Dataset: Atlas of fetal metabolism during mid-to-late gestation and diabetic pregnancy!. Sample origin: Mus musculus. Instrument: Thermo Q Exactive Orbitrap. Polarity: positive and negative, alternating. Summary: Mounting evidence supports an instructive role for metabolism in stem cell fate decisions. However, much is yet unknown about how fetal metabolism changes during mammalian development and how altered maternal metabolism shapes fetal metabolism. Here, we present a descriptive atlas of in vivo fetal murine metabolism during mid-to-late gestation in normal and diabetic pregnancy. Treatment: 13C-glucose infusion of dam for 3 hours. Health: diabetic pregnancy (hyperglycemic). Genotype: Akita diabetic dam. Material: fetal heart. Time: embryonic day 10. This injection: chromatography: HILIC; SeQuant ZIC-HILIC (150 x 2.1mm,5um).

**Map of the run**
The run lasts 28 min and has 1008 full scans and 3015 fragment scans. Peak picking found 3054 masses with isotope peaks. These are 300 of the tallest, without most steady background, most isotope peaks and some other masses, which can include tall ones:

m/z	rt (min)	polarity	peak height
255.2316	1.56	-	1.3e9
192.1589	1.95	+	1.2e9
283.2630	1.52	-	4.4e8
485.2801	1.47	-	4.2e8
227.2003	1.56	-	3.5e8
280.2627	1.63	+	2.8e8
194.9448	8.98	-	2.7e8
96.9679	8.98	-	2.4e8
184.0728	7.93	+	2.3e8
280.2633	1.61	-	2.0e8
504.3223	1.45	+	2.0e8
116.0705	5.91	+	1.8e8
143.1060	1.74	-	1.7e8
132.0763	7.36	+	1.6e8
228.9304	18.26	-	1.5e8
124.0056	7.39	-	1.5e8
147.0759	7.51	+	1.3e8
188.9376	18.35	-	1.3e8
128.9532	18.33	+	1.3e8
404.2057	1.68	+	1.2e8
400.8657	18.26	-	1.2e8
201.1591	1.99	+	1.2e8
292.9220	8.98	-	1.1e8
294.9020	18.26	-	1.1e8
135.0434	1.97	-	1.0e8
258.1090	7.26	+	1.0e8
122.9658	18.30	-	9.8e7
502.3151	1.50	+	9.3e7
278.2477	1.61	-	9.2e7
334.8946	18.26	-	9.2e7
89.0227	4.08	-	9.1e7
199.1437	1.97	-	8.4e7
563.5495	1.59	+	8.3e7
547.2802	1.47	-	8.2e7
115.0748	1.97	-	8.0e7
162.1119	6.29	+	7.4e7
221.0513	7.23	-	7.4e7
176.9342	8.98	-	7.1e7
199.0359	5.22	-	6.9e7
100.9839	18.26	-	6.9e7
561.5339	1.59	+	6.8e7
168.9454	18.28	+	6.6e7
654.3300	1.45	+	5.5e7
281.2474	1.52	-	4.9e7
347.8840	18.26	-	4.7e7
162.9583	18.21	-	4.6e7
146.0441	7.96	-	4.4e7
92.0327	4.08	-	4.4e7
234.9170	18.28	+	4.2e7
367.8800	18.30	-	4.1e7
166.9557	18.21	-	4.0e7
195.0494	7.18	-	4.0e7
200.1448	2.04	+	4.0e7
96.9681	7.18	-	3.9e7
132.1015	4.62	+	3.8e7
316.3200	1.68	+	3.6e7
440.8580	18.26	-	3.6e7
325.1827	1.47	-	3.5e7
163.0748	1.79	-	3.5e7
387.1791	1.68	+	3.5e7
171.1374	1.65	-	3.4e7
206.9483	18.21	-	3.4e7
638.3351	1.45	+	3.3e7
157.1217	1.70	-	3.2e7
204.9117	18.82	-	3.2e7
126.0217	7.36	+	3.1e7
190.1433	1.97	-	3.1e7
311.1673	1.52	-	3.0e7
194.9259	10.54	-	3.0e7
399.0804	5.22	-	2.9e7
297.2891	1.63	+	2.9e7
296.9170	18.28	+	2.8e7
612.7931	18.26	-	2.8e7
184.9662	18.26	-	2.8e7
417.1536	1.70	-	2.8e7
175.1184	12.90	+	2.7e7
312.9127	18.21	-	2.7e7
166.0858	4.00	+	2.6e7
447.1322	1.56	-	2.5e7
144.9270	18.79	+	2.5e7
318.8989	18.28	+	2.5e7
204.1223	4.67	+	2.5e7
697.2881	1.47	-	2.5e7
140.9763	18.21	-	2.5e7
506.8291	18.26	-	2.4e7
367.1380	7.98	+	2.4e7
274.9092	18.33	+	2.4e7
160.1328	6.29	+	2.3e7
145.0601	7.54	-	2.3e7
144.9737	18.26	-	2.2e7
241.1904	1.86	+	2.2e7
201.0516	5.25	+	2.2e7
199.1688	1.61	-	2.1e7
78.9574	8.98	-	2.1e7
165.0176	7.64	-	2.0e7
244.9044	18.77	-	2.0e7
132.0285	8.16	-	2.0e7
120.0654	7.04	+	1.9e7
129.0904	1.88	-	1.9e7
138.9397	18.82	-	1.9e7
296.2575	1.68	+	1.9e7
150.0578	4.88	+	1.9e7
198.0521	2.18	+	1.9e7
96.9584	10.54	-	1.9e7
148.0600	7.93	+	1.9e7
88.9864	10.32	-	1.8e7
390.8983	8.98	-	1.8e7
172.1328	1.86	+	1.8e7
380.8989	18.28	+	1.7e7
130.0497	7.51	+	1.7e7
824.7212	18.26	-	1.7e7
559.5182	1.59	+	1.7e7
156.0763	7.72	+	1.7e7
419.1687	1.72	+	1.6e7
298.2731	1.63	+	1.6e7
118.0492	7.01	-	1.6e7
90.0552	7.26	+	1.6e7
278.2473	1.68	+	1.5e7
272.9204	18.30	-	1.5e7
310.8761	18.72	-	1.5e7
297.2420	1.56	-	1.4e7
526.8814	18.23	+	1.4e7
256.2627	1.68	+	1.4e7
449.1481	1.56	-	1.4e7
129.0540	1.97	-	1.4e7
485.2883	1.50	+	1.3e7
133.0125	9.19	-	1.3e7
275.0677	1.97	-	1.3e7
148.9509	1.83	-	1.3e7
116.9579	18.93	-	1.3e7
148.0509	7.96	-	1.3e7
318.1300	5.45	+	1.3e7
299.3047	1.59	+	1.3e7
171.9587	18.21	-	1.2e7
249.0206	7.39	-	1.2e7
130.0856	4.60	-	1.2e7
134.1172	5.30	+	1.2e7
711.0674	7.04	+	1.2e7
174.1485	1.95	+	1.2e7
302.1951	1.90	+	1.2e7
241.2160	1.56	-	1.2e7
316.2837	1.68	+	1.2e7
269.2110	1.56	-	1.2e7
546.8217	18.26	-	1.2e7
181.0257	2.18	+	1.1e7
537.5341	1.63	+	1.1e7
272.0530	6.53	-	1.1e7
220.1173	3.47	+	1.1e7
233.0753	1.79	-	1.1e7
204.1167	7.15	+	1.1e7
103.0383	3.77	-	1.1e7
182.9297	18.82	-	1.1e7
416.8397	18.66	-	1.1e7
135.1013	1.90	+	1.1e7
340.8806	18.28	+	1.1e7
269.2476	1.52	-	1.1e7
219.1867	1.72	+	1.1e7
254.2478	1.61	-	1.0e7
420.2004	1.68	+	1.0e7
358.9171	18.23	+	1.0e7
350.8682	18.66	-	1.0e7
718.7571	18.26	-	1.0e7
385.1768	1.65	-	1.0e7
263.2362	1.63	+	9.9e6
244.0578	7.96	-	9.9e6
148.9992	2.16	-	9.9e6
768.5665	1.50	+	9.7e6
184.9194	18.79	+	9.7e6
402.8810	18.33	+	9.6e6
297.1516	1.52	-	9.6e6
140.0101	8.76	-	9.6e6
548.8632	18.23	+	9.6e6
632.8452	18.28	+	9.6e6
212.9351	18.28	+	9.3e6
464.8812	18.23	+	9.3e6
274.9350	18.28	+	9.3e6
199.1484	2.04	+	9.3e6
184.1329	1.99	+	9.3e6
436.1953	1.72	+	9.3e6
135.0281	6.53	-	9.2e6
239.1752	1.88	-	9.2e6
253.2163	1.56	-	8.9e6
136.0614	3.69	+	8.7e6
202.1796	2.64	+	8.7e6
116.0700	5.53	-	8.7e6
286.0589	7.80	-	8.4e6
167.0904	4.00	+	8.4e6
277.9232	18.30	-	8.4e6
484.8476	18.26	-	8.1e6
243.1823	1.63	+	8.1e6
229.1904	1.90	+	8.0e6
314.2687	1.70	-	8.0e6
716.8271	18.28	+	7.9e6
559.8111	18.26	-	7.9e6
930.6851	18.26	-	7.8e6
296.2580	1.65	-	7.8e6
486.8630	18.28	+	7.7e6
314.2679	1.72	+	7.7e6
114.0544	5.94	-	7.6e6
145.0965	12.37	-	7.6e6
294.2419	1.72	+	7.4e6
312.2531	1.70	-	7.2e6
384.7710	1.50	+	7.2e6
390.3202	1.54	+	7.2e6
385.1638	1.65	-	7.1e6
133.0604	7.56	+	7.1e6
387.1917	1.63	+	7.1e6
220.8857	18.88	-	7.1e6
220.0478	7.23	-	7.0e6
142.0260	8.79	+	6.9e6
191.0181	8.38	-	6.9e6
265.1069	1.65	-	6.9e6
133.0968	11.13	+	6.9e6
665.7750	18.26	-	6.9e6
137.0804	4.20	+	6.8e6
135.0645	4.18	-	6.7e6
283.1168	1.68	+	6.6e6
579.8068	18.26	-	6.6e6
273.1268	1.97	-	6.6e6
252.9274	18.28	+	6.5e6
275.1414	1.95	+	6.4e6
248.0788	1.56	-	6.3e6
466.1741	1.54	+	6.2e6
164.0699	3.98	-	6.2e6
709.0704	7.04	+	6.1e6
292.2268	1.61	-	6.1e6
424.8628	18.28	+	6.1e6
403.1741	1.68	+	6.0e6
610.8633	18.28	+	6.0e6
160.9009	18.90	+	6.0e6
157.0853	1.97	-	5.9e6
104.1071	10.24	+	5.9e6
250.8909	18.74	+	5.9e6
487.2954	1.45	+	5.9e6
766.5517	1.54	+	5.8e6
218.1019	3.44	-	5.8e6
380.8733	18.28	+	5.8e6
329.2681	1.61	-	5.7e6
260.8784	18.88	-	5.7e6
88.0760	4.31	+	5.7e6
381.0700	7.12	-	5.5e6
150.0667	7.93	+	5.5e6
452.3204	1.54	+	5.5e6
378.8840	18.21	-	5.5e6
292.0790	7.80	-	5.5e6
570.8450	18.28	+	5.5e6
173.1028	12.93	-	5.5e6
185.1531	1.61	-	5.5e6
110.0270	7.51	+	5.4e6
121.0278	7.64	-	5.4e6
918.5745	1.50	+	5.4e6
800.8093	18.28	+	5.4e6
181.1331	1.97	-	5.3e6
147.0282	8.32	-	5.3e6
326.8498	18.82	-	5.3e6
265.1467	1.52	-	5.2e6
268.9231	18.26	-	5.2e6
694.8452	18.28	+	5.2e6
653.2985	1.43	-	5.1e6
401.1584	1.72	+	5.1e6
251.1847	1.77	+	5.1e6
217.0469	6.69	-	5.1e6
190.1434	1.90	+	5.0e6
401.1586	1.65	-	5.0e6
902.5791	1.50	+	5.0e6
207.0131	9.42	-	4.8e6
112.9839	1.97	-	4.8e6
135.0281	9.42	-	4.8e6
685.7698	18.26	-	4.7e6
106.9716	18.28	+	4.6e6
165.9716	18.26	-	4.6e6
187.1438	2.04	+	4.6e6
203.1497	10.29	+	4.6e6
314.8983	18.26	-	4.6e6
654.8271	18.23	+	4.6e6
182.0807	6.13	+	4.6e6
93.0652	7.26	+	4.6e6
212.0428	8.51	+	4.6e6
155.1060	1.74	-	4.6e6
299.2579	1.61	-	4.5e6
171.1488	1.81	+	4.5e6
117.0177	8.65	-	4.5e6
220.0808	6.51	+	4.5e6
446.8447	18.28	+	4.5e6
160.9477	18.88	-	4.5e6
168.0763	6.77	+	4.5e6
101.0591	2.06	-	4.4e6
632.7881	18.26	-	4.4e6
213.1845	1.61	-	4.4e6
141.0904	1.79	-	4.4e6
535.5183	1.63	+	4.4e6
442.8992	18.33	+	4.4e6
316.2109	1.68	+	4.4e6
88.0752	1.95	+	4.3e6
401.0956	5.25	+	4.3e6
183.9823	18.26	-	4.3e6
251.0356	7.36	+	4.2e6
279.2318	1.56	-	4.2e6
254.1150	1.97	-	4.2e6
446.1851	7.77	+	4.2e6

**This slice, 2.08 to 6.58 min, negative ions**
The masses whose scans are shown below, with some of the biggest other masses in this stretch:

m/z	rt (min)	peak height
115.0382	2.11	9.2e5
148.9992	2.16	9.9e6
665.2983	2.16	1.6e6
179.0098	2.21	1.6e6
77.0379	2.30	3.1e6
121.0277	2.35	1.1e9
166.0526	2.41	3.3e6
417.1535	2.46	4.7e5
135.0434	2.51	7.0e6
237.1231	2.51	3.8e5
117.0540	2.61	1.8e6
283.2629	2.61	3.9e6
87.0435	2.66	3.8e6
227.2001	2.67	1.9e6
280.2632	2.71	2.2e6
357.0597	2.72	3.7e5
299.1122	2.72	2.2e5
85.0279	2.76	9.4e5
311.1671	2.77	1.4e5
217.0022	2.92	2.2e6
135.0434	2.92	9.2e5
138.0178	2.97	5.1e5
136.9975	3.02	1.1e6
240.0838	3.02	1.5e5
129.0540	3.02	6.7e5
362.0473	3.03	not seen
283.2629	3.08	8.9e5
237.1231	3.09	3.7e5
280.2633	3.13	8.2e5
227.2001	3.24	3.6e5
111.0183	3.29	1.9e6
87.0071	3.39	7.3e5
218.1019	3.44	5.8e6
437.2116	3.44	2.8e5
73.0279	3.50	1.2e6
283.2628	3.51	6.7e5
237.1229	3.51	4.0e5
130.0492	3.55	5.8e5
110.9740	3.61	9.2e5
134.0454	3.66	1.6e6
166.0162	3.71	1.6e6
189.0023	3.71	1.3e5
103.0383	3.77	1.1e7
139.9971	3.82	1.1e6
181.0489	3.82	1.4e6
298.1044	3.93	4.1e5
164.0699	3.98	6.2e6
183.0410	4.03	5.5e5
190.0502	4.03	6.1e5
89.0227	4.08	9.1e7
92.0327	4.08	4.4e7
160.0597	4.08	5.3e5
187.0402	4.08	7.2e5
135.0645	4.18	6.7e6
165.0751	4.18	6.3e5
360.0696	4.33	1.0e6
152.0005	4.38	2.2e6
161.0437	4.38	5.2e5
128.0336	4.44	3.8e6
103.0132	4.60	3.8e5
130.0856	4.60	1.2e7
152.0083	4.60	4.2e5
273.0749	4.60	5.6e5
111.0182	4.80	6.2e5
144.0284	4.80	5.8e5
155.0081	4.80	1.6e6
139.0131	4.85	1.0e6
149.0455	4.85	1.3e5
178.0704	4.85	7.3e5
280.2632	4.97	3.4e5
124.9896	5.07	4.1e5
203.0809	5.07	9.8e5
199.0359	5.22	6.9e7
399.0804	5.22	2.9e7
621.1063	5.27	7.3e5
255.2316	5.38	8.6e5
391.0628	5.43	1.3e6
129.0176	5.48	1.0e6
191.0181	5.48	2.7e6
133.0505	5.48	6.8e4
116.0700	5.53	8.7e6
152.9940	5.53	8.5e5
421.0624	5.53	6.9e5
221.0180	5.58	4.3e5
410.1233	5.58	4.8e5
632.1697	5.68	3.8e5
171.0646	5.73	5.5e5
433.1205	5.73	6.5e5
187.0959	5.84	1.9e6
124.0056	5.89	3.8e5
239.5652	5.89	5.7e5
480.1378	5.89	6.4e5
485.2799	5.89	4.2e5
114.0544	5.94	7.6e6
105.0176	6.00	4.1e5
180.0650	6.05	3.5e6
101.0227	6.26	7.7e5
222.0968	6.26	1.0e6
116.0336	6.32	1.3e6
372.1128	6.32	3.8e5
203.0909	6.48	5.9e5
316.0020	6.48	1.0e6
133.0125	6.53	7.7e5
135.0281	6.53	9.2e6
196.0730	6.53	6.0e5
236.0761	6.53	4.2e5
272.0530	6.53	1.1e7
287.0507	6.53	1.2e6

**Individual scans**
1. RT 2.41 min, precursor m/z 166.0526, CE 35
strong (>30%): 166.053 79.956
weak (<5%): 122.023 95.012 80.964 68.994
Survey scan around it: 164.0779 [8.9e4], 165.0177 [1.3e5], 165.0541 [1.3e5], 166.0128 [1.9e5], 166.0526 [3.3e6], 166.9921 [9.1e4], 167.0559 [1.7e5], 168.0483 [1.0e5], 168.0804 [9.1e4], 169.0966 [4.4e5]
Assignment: Reads as inorganic or metal-containing ion. This scan alone may not settle the call. (p = 0.78)

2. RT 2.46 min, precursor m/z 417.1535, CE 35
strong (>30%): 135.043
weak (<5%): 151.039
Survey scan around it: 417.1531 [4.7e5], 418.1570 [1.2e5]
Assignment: Tentative formulas, best first: C16H26N4O7P- 0.12.

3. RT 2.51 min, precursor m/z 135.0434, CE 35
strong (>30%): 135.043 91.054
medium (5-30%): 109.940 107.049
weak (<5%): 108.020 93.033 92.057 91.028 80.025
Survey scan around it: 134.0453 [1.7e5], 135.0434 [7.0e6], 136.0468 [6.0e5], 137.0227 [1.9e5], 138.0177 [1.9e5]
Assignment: Neutral losses: CO to 107.049, CO2 to 91.054.

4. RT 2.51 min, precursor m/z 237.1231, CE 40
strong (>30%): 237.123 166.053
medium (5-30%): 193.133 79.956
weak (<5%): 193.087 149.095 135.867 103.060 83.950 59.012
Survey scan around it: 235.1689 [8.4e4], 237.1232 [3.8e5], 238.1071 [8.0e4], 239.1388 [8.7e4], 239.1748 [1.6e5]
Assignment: Best ion formula, uncertain: C12H17N2O3-. This scan alone may not settle the call.

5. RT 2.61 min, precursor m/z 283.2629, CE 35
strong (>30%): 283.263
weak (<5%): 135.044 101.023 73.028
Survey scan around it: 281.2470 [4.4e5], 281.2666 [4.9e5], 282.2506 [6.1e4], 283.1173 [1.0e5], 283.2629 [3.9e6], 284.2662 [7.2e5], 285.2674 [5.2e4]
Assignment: Best ion formula, uncertain: C18H35O2-.

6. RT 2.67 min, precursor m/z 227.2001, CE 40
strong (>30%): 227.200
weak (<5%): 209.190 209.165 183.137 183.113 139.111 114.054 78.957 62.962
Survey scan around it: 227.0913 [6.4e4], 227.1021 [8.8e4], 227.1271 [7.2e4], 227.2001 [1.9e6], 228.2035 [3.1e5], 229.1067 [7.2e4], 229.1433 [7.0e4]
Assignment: Best ion formula, uncertain: C14H27O2-. This scan alone may not settle the call.

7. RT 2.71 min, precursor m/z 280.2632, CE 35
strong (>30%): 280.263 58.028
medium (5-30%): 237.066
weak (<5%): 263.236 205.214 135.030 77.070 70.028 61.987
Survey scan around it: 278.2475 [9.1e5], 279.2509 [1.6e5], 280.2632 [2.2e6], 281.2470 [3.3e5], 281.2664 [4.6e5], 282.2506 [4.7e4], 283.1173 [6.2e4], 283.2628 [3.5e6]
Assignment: The ion is C18H34NO-.

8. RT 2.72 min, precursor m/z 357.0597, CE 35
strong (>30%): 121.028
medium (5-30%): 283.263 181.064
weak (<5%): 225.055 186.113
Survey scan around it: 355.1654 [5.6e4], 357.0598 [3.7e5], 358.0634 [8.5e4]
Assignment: Tentative formulas, best first: C12H14N4O7P- 0.55. Top candidate: [M-H]- of C12H15N4O7P.

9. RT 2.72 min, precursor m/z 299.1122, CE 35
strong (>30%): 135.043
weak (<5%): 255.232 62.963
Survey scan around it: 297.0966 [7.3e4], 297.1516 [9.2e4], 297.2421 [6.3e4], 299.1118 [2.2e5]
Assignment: Tentative formulas, best first: C8H20N4O6P- 0.14.

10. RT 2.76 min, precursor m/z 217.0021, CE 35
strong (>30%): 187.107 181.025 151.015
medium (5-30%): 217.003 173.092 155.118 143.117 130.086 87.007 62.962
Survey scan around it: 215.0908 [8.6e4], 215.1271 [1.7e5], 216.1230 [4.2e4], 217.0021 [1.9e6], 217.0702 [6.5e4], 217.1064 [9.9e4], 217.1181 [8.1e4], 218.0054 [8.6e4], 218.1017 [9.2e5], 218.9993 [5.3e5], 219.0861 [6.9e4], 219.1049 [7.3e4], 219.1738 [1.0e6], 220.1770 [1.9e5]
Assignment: Best ion formula, uncertain: C7H6ClN2O4-. Some main peaks are unassigned, so the spectrum may be mixed.

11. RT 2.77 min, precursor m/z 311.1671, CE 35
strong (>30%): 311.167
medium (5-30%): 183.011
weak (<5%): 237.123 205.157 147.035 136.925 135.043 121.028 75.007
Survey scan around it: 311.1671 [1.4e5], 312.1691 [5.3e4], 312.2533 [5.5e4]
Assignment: Best ion formula, uncertain: C17H27O3S-. This scan alone may not settle the call.

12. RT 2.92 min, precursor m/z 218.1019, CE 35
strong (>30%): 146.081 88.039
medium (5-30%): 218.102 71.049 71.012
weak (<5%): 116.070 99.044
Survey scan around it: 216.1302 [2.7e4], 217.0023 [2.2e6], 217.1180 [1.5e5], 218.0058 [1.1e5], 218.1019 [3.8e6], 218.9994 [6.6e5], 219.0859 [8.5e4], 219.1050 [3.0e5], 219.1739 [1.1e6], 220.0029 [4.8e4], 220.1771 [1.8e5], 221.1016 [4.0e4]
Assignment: [M-H]- of C9H17NO5: pantothenic acid, CC(C)(CO)C(O)C(=O)NCCC(=O)O.

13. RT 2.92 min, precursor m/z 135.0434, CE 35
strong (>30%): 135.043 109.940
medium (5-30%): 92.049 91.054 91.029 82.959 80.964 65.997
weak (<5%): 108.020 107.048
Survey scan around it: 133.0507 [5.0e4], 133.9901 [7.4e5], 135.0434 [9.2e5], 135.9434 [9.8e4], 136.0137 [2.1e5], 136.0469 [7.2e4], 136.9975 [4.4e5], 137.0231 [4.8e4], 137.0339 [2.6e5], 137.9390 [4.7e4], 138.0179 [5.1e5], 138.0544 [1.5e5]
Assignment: Neutral losses: CO to 107.048, CO2 to 91.054. Low-mass fragments fit 108.020 C4H2N3O-.

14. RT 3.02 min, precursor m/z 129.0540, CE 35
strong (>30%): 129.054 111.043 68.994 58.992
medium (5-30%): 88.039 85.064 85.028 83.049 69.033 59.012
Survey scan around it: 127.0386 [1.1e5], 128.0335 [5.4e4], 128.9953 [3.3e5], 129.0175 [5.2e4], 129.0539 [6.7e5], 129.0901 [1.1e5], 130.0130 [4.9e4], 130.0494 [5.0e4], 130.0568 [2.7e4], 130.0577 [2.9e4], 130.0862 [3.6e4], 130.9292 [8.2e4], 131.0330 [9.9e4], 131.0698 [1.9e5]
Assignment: Neutral losses: H2O to 111.043, CO2 to 85.064, CH2O2 to 83.049, C2H4O2 to 69.033.

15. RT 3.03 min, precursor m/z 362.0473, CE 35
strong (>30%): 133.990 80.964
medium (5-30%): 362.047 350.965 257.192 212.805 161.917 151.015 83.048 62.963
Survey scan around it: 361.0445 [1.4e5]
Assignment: Reads as inorganic or metal-containing ion. (p = 0.80)

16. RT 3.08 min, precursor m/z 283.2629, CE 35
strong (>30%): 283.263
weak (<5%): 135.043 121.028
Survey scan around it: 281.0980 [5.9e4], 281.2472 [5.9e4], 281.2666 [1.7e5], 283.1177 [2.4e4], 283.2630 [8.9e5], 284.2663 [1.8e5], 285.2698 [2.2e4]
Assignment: Best ion formula, uncertain: C18H35O2-. This scan alone may not settle the call.

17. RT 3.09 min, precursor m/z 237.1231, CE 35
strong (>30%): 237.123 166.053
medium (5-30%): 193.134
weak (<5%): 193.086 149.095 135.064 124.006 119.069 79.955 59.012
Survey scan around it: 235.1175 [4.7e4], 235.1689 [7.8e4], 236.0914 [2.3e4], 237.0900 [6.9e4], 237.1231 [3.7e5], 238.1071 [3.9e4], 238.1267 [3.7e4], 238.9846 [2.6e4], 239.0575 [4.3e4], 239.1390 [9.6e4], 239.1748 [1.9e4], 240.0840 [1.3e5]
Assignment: Best ion formula, uncertain: C12H17N2O3-. This scan alone may not settle the call.

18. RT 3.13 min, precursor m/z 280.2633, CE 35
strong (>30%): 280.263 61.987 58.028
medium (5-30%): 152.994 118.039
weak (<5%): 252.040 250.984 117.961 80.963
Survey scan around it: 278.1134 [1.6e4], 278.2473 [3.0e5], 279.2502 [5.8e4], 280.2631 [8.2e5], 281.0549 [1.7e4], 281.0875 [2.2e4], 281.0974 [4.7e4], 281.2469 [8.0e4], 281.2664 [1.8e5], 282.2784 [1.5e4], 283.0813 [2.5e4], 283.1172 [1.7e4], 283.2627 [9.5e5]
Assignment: Best ion formula, uncertain: C18H34NO-. Some main peaks are unassigned, so the spectrum may be mixed.

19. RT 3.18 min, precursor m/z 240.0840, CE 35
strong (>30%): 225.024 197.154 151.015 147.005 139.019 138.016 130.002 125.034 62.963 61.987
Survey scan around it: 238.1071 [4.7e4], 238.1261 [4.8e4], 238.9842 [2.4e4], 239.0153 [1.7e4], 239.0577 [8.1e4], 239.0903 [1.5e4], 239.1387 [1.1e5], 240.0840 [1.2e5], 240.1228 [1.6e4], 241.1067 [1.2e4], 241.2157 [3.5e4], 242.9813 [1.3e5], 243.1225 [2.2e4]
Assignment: Best ion formula, uncertain: C9H15NNaO5-. Another ion of the same compound would help confirm this. Some main peaks are unassigned, so the spectrum may be mixed.

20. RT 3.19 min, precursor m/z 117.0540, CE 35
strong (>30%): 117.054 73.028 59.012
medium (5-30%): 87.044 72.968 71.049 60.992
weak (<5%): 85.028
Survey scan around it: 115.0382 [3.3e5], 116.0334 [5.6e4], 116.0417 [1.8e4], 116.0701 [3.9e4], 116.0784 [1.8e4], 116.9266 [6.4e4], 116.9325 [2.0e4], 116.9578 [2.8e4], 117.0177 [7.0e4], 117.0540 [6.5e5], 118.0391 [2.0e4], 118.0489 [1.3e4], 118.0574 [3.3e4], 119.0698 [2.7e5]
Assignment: Neutral losses: CH2O to 87.044, CH2O2 to 71.049, C4H8 to 60.992.

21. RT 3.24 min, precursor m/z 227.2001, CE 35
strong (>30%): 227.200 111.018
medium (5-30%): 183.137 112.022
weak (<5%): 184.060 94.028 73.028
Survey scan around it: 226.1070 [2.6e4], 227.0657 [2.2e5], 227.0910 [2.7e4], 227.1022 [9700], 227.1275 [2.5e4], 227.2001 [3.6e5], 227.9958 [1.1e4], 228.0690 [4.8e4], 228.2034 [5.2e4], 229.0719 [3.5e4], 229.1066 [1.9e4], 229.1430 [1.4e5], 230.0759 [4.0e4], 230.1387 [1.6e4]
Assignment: Best ion formula, uncertain: C14H27O2-.

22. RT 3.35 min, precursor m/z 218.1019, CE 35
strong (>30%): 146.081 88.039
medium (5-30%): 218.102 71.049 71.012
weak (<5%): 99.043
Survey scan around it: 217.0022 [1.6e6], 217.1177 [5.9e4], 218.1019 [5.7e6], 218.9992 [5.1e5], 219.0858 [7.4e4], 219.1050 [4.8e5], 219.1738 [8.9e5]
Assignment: [M-H]- of C9H17NO5: pantothenic acid, CC(C)(CO)C(O)C(=O)NCCC(=O)O.

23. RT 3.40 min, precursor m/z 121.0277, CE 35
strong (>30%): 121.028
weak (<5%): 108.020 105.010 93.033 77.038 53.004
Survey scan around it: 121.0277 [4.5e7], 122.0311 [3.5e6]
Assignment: Neutral losses: CO to 93.033, CO2 to 77.038. Low-mass fragments fit 108.020 C4H2N3O-.

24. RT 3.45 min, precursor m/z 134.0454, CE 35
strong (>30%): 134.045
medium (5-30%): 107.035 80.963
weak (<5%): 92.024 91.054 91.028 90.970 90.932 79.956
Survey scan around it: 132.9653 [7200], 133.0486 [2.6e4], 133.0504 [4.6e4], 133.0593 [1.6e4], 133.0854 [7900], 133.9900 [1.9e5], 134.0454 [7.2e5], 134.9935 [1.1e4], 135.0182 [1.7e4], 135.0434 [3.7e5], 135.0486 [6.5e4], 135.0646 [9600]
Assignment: Neutral losses: HCN to 107.035. Low-mass fragments fit 107.035 C3H7O4-.

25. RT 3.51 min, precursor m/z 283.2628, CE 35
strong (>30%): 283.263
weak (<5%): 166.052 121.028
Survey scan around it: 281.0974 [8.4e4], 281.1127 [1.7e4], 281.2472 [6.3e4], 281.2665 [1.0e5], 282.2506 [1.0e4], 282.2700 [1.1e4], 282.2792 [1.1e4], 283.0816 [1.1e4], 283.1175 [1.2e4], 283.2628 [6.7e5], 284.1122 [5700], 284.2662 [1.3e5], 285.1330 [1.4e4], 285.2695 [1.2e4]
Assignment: The ion is C18H35O2-. This scan alone may not settle the call.

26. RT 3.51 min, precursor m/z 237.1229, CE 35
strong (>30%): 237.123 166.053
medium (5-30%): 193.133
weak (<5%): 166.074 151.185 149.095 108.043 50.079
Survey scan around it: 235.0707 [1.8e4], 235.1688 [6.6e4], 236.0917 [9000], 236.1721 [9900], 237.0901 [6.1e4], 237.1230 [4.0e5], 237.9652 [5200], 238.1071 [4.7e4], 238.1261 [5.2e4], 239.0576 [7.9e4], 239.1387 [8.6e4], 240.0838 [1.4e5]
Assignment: Best ion formula, uncertain: C12H17N2O3-. This scan alone may not settle the call.

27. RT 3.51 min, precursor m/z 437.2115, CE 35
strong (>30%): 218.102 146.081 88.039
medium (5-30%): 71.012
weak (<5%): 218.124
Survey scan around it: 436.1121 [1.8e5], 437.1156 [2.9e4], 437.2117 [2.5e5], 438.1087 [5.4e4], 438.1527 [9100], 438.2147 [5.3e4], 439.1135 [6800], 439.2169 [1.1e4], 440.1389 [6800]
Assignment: This mass peaks at the same time as that of scan 12, and together they fit one molecule, C9H17NO5, as [M-H]- there and [2M-H]- here. So this ion is probably C18H33N2O10-.

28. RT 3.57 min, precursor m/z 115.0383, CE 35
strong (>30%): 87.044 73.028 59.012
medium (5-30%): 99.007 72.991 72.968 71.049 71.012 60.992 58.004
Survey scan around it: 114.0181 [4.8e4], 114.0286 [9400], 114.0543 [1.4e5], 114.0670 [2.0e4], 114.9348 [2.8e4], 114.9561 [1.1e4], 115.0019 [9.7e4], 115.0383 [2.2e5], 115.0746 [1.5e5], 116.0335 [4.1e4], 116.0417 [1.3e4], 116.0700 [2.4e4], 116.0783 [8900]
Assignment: Neutral losses: CO to 87.044, C2H2O to 73.028. The spectrum may be mixed.

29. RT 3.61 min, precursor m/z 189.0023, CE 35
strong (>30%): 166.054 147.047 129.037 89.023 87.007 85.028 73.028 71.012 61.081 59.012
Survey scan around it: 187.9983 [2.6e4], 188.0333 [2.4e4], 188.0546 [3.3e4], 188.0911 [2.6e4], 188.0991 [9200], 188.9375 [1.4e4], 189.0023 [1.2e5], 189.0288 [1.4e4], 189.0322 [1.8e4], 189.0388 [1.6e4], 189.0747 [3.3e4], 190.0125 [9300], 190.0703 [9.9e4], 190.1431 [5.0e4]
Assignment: Best ion formula, uncertain: C6H5O7-. This scan alone may not settle the call. Some main peaks are unassigned, so the spectrum may be mixed.

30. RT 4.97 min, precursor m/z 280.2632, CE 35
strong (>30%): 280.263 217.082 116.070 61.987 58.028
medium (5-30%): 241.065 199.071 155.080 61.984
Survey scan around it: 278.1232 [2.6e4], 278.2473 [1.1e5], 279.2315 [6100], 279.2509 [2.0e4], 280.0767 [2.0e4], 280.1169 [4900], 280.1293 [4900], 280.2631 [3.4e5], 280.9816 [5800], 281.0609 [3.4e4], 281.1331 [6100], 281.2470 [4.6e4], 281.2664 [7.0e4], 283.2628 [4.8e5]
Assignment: The ion is C18H34NO-. Some main peaks are unassigned, so the spectrum may be mixed.

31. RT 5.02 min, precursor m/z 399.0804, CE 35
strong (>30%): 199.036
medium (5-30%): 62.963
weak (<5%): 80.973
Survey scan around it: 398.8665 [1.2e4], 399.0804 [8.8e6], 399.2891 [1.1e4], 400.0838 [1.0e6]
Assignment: Possibly a dimer of the ion at 199.036. Tentative formulas, best first: C12H20N2O11P- 0.13.

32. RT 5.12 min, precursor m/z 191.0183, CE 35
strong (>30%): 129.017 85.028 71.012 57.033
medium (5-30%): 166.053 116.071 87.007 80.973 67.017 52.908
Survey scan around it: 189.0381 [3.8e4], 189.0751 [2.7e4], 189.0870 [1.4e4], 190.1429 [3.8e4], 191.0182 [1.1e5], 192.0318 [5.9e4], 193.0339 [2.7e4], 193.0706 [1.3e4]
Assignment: The ion is C6H7O7-. Some main peaks are unassigned, so the spectrum may be mixed.

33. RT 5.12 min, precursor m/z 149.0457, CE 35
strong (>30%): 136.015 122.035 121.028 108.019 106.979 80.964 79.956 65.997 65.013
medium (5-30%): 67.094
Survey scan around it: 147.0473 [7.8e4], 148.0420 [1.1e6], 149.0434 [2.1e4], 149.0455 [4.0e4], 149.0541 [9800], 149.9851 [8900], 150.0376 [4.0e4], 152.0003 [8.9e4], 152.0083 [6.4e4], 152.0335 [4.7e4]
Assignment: The ion is C5H9O5-. This scan alone may not settle the call. Some main peaks are unassigned, so the spectrum may be mixed.

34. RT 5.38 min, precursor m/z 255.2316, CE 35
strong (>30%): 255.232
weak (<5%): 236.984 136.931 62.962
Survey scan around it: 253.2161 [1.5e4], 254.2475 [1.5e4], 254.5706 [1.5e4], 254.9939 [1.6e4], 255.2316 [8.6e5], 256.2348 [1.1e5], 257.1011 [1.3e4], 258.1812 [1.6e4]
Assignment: C16H31O2-; most likely C16H32O2 as [M-H]-. No structure assigned.

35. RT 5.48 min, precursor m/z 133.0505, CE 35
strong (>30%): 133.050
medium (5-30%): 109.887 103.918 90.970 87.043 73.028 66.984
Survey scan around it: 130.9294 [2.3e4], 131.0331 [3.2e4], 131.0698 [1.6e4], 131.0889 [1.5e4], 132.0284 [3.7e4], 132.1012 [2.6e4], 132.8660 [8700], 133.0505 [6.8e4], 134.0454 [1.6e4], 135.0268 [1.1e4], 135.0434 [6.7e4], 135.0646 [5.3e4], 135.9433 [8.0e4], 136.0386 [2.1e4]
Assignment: Best ion formula, uncertain: C5H9O4-.

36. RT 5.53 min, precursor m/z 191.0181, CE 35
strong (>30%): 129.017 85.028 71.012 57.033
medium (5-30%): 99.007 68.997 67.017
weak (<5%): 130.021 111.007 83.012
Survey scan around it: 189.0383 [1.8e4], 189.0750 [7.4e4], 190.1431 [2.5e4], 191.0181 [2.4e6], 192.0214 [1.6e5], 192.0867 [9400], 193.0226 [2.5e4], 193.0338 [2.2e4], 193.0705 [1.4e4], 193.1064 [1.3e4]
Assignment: The ion is C6H7O7-. Some main peaks are unassigned, so the spectrum may be mixed.

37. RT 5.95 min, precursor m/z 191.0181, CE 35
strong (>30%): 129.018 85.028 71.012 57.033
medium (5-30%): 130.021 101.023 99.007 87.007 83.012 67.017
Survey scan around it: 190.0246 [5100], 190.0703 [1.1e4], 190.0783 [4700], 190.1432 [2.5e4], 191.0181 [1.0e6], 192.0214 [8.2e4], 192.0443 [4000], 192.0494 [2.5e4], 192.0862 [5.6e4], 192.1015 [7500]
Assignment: The ion is C6H7O7-. Some main peaks are unassigned, so the spectrum may be mixed.

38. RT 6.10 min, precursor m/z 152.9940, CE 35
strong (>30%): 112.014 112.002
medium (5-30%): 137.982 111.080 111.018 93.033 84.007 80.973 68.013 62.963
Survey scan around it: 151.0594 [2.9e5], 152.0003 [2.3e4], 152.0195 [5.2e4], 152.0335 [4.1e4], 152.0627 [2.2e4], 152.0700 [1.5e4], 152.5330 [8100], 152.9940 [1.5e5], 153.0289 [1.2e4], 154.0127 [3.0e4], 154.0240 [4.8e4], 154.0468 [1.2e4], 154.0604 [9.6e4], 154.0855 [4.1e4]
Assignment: Reads as inorganic or metal-containing ion. This scan alone may not settle the call. (p = 0.77)

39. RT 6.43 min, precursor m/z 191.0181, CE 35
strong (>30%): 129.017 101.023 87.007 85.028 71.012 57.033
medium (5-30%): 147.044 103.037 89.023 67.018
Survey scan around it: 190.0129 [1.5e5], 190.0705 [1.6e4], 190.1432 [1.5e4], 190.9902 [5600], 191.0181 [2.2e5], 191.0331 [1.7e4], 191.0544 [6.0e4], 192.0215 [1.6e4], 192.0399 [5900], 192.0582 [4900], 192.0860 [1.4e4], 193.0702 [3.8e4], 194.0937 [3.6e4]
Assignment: The ion is C6H7O7-. Some main peaks are unassigned, so the spectrum may be mixed.

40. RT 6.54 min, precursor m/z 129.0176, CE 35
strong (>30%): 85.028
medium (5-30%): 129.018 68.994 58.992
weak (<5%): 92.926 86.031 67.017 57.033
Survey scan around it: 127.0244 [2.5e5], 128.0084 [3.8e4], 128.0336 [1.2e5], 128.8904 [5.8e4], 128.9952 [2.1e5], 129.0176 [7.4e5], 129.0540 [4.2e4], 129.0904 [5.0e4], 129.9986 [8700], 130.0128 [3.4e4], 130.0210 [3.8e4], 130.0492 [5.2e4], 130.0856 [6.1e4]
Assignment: Best ion formula, uncertain: C5H5O4-.

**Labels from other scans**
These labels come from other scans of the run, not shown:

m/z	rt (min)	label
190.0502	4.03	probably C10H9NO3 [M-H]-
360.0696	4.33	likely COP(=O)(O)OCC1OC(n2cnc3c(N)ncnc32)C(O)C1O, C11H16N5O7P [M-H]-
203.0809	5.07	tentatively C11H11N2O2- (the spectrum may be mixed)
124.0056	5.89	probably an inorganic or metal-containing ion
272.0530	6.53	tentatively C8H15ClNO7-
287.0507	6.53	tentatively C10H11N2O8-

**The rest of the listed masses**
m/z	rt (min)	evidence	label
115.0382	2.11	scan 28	no label
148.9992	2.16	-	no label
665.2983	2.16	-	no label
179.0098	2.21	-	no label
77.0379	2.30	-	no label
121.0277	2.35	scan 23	no label
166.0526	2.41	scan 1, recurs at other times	probably an inorganic or metal-containing ion (perhaps background, or a peak's tail)
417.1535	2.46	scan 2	no label
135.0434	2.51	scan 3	no label
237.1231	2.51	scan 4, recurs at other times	tentatively C12H17N2O3- (perhaps background, or a peak's tail)
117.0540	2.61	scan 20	no label
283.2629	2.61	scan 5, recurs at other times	tentatively C18H35O2- (perhaps background, or a peak's tail)
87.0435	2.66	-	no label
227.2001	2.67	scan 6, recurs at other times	tentatively C14H27O2- (perhaps background, or a peak's tail)
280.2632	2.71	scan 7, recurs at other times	probably C18H34NO- (perhaps background, or a peak's tail)
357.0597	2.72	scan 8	no label
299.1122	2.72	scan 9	no label
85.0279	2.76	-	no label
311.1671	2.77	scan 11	tentatively C17H27O3S-
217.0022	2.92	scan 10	tentatively C7H6ClN2O4- (the spectrum may be mixed)
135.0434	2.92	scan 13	no label
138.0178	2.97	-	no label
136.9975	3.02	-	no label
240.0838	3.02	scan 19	tentatively C9H15NNaO5- (the spectrum may be mixed)
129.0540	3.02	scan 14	no label
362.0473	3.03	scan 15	probably an inorganic or metal-containing ion (not in the survey scan, so doubtful)
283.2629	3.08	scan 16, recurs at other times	tentatively C18H35O2- (perhaps background, or a peak's tail)
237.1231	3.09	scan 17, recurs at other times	tentatively C12H17N2O3- (perhaps background, or a peak's tail)
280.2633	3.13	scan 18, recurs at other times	tentatively C18H34NO- (the spectrum may be mixed) (perhaps background, or a peak's tail)
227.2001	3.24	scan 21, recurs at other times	tentatively C14H27O2- (perhaps background, or a peak's tail)
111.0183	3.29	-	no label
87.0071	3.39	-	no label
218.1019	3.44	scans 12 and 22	likely pantothenic acid, C9H17NO5 [M-H]-
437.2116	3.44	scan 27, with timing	probably [2M-H]- of the molecule that gives 218.1019 (likely pantothenic acid)
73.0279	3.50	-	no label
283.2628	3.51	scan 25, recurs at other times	probably C18H35O2- (perhaps background, or a peak's tail)
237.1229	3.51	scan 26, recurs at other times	tentatively C12H17N2O3- (perhaps background, or a peak's tail)
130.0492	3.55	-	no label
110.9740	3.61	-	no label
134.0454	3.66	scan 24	no label
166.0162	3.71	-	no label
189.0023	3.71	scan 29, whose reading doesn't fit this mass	no label
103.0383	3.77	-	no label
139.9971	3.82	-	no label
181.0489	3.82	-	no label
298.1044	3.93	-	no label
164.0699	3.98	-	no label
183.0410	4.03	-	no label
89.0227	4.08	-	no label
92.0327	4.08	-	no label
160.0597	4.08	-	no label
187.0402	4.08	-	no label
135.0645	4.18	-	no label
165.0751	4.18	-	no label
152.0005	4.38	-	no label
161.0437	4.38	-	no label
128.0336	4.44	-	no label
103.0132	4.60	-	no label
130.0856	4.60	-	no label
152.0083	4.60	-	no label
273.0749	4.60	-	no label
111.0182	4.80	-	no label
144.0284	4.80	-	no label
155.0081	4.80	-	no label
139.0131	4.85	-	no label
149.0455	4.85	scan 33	probably C5H9O5- (the spectrum may be mixed)
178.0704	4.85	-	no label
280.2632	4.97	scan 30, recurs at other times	probably C18H34NO- (the spectrum may be mixed) (perhaps background, or a peak's tail)
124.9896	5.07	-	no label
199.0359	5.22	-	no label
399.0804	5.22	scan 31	no label
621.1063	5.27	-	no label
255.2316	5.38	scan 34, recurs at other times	probably C16H32O2 [M-H]- (perhaps background, or a peak's tail)
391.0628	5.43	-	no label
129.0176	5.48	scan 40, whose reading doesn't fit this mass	no label
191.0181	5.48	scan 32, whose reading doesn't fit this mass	no label
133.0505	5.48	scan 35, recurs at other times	tentatively C5H9O4- (perhaps background, or a peak's tail)
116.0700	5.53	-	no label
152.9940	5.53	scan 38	probably an inorganic or metal-containing ion
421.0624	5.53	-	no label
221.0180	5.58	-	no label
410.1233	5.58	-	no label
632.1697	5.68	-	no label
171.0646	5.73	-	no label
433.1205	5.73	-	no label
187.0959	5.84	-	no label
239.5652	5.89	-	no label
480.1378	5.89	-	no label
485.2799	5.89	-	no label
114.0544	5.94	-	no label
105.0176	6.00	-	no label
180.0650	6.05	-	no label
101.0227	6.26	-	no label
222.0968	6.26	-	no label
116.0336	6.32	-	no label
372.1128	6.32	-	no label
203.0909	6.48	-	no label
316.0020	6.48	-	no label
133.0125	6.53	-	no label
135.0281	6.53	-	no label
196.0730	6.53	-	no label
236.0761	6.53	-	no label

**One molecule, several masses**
- At 3.44 min, 2 masses probably come from one molecule, likely pantothenic acid (C9H17NO5): 218.1019 [M-H]- and 437.2116 [2M-H]-.